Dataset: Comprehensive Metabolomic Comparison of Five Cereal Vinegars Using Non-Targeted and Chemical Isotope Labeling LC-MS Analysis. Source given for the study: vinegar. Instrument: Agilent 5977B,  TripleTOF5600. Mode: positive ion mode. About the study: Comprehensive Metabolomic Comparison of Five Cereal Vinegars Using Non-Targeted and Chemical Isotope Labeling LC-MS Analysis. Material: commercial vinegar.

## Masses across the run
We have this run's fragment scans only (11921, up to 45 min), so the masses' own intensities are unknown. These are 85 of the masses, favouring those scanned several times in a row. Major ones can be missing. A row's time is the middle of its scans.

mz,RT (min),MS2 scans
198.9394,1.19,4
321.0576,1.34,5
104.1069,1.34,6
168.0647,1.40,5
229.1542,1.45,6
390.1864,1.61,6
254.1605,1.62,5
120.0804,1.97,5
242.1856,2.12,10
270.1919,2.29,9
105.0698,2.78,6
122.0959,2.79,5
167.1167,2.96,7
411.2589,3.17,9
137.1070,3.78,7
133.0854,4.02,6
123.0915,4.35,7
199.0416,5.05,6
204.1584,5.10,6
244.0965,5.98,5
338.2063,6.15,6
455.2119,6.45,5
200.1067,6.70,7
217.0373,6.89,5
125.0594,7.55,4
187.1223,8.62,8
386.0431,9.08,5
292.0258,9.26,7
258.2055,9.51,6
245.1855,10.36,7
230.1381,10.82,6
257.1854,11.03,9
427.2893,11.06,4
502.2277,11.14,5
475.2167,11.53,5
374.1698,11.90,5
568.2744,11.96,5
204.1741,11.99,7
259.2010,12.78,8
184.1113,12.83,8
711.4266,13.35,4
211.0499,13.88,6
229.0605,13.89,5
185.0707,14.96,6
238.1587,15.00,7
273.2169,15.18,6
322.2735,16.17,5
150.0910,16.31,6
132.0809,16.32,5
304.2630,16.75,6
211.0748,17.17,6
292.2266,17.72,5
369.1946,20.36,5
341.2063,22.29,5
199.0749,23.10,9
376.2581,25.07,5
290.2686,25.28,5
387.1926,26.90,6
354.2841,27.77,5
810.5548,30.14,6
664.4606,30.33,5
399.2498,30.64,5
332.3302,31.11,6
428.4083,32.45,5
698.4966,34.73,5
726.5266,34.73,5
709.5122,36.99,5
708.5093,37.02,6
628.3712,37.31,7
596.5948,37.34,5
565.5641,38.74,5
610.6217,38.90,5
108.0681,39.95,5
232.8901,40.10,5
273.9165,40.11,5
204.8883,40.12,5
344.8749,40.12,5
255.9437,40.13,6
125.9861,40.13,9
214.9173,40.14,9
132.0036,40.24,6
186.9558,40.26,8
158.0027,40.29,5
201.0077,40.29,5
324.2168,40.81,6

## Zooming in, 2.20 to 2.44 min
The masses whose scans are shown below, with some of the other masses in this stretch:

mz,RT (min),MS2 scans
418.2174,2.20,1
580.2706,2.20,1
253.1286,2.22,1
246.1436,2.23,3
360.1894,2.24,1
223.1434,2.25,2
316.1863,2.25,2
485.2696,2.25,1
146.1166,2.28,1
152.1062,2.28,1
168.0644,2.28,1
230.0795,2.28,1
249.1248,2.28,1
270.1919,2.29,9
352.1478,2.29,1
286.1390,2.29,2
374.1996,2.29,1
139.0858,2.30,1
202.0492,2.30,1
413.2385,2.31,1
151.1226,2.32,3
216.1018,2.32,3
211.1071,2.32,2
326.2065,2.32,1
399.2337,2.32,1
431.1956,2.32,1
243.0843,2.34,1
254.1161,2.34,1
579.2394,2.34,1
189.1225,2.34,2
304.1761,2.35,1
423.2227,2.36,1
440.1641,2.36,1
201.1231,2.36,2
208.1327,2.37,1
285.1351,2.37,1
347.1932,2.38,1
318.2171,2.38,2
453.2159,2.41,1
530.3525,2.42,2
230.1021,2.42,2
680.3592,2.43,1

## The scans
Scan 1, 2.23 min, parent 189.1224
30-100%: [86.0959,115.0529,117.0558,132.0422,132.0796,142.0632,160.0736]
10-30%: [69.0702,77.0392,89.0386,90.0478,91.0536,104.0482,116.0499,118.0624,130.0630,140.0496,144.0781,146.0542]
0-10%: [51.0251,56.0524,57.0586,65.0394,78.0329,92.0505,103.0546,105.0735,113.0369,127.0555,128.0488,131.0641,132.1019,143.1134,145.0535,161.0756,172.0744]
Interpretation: Best ion formula, uncertain: C8H17N2O3+.

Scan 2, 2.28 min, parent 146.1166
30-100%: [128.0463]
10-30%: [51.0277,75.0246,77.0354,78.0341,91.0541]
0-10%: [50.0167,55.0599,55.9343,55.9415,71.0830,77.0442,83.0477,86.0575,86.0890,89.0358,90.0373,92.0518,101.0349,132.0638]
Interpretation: Not annotated.

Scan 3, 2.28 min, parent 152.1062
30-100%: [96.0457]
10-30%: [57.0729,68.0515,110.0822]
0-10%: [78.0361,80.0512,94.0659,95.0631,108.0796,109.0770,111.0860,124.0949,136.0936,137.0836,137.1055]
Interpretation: Best ion formula, uncertain: C9H14NO+. This spectrum alone may not be enough to confirm it.

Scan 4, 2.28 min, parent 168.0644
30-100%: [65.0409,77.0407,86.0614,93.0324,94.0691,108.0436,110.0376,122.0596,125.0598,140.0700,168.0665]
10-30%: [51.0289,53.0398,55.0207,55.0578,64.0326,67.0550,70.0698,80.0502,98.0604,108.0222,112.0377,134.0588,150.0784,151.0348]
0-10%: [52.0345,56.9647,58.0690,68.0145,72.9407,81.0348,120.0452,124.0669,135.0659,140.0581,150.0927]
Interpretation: Best ion formula, uncertain: C8H10NO3+. Another ion of the same compound would help confirm this.

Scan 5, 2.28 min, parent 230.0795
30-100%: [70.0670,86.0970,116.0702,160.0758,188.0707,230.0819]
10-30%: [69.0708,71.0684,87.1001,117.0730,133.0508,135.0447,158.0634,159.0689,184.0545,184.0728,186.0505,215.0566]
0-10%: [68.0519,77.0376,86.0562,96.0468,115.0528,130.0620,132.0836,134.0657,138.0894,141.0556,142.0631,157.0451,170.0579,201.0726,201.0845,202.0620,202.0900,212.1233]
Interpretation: Best ion formula, uncertain: C13H12NO3+.

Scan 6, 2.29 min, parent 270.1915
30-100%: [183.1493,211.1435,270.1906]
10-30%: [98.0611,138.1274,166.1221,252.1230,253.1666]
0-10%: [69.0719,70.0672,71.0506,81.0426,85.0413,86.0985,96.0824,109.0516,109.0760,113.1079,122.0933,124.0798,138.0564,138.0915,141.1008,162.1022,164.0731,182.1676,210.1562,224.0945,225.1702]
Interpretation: Likely formula C12H23N5O2 ([M+H]+, ion C12H24N5O2+). (p = 0.97).
Ranked candidates for C12H23N5O2 [M+H]+:
  cyclo(L-Leu-Arg), CC(C)CC1NC(=O)C(CCCNC(=N)N)NC1=O (0.44)
  CCC(C)C1NC(=O)C(CCCNC(=N)N)NC1=O (in silico) (0.07)
  none of these (0.49)
Peaks:
  m/z 98.0611 C5H8NO+
  m/z 109.0516 C4H5N4+
  m/z 138.1274 C9H16N+
  m/z 166.1221 C10H16NO+
  m/z 183.1493 C10H19N2O+ (C2H5N3O lost)
  m/z 211.1435 C11H19N2O2+ (CH5N3 lost)
  m/z 225.1702 C11H21N4O+ (CH3NO lost)
  m/z 253.1666 C12H21N4O2+ (NH3 lost)
  m/z 270.1906 C12H24N5O2+ (precursor)

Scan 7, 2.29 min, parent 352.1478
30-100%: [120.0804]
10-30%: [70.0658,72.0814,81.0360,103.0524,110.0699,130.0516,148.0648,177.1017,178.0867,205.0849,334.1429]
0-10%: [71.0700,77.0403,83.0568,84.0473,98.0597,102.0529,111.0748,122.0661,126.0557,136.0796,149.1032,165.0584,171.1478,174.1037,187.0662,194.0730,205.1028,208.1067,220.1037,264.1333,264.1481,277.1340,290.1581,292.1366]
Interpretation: Likely formula C14H23N3O6 ([M+Na]+, ion C14H23N3NaO6+). Another ion of the same compound would help confirm this. (p = 0.77).
Peaks:
  m/z 70.0658 C4H8N+
  m/z 72.0814 C4H10N+
  m/z 98.0597 C5H8NO+
  m/z 110.0699 C3H9N3Na+
  m/z 120.0804 C8H10N+
  m/z 126.0557 C6H8NO2+
  m/z 130.0516 C8H6N2+•
  m/z 177.1017 C10H13N2O+
  m/z 178.0867 C10H12NO2+
  m/z 208.1067 C8H15N3NaO2+

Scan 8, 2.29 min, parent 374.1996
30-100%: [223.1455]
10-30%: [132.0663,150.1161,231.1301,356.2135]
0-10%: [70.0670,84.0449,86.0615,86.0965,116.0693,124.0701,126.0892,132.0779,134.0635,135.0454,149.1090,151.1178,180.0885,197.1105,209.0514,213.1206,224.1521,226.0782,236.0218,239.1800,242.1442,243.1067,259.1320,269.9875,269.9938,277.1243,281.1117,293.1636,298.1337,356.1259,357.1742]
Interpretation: By mass alone: 132.0663 C5H10NO3+, 86.0965 C5H12N+, 84.0449 C4H6NO+.

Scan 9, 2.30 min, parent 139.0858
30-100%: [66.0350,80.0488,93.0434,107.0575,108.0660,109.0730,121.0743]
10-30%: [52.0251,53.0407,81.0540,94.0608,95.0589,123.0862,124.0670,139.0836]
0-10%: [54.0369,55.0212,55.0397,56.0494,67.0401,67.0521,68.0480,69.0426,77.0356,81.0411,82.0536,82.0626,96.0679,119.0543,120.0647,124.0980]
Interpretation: Likely formula C7H10N2O ([M+H]+, ion C7H11N2O+).

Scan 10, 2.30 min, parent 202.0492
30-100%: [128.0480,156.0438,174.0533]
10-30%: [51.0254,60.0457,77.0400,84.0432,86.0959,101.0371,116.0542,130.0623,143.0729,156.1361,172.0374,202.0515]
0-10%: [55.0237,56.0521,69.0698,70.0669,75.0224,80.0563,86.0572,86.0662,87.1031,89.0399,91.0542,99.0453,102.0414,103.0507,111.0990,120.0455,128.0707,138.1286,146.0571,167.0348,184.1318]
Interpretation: Best ion formula, uncertain: C11H8NO3+. May be an in-source fragment.

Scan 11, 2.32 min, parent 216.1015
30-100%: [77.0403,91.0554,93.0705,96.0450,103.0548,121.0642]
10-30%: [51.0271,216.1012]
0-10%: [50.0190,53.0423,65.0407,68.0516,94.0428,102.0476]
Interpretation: Likely formula C13H13NO2 ([M+H]+, ion C13H14NO2+). (p = 0.78).
Peaks:
  m/z 91.0554 C7H7+
  m/z 93.0705 C7H9+
  m/z 96.0450 C5H6NO+
  m/z 103.0548 C8H7+
  m/z 121.0642 C8H9O+ (C5H5NO lost)
  m/z 216.1012 C13H14NO2+ (precursor)

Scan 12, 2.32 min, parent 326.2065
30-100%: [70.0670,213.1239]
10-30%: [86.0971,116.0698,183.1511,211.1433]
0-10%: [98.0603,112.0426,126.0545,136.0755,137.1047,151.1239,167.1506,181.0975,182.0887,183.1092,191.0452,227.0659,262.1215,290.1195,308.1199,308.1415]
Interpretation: Tentatively Ile-Pro-Pro, CCC(C)C(N)C(=O)N1CCCC1C(=O)N1CCCC1C(=O)O or a related isomer (C16H27N3O4, [M+H]+). (p = 0.55).
Peaks:
  m/z 86.0971 C5H12N+
  m/z 116.0698 C5H10NO2+
  m/z 181.0975 C9H13N2O2+
  m/z 211.1433 C11H19N2O2+
  m/z 213.1239 C10H17N2O3+

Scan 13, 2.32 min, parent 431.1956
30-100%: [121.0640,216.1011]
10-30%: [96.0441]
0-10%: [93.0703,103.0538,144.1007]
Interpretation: Best ion formula, uncertain: C26H27N2O4+. (p = 0.61).
Peaks:
  m/z 96.0441 C5H6NO+
  m/z 121.0640 C8H9O+
  m/z 216.1011 C13H14NO2+

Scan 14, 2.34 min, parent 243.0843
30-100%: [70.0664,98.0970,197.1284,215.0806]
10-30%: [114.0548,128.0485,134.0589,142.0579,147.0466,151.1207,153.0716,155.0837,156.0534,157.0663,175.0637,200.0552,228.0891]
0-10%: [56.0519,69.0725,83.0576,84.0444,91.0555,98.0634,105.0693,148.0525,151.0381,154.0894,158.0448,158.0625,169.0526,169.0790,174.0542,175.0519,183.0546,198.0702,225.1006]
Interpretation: Best ion formula, uncertain: C10H12N4NaO2+.

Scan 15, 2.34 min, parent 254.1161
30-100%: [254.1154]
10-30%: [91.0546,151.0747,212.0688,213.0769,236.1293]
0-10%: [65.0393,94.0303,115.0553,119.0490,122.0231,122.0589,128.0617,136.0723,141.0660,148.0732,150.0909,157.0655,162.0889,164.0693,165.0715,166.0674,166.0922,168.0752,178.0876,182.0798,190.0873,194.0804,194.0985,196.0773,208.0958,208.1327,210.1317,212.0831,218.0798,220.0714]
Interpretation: Mass differences fit C3H6 to 212.0688. By mass alone: 115.0553 C9H7+, 91.0546 C7H7+, 65.0393 C5H5+.

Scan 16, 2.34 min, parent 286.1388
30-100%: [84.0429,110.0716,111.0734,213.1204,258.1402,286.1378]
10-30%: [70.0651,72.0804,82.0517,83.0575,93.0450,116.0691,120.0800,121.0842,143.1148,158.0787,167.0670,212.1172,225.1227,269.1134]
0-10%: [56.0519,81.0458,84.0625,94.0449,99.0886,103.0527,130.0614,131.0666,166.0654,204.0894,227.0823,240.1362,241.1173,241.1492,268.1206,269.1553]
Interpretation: Composition C12H20N3O5+; not identified further. A better scan would help confirm this.

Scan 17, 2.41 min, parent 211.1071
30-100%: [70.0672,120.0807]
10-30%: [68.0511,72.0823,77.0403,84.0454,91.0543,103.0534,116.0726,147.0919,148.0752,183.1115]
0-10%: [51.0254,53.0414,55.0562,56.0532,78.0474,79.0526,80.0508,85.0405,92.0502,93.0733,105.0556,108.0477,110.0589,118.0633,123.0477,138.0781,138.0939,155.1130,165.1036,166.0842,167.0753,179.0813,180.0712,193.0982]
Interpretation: Best ion formula, uncertain: C10H15N2O3+. A better scan would help confirm this. (p = 0.80).
Peaks:
  m/z 84.0454 C4H6NO+
  m/z 85.0405 C3H5N2O+
  m/z 91.0543 C7H7+
  m/z 92.0502 C6H6N+
  m/z 103.0534 C8H7+
  m/z 120.0807 C8H10N+ (C2H5NO3 lost)
  m/z 147.0919 C9H11N2+ (CH2O2 + H2O lost)
  m/z 148.0752 C9H10NO+ (CH5NO2 lost)
  m/z 165.1036 C9H13N2O+ (CH2O2 lost)
  m/z 179.0813 C9H11N2O2+ (CH4O lost)

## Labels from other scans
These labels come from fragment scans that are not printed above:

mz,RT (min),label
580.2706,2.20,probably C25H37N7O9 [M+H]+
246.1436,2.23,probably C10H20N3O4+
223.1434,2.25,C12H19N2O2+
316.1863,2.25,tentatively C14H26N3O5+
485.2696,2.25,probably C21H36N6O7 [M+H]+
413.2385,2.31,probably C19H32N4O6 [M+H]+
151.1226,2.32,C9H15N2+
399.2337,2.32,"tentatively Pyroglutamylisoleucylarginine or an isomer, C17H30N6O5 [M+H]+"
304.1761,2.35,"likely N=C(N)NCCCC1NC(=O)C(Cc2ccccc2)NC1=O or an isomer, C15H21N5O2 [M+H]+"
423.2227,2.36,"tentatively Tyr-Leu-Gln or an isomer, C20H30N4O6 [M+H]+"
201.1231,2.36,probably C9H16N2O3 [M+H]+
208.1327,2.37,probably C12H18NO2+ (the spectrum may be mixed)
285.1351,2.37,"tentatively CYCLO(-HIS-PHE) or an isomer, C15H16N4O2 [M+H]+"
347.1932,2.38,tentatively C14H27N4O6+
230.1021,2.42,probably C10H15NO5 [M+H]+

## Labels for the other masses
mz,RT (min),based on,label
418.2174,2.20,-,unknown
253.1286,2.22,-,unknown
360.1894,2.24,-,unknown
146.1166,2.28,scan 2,unknown
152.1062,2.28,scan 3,tentatively C9H14NO+
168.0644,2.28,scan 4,tentatively C8H10NO3+
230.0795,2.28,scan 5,tentatively C13H12NO3+
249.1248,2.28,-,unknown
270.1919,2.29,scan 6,probably C12H23N5O2 [M+H]+
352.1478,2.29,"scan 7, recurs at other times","probably C14H23N3O6 [M+Na]+ (perhaps background, or a peak's tail)"
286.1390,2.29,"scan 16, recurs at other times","probably C12H20N3O5+ (perhaps background, or a peak's tail)"
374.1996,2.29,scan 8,unknown
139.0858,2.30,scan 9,probably C7H10N2O [M+H]+
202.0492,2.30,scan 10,tentatively C11H8NO3+
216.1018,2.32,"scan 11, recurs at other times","probably C13H13NO2 [M+H]+ (perhaps background, or a peak's tail)"
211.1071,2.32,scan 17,tentatively C10H15N2O3+
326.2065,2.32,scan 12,"tentatively Ile-Pro-Pro or an isomer, C16H27N3O4 [M+H]+"
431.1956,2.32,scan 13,tentatively C26H27N2O4+
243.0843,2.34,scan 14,tentatively C10H12N4NaO2+
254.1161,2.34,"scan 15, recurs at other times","unknown (perhaps background, or a peak's tail)"
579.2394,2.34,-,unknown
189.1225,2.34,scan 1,tentatively C8H17N2O3+
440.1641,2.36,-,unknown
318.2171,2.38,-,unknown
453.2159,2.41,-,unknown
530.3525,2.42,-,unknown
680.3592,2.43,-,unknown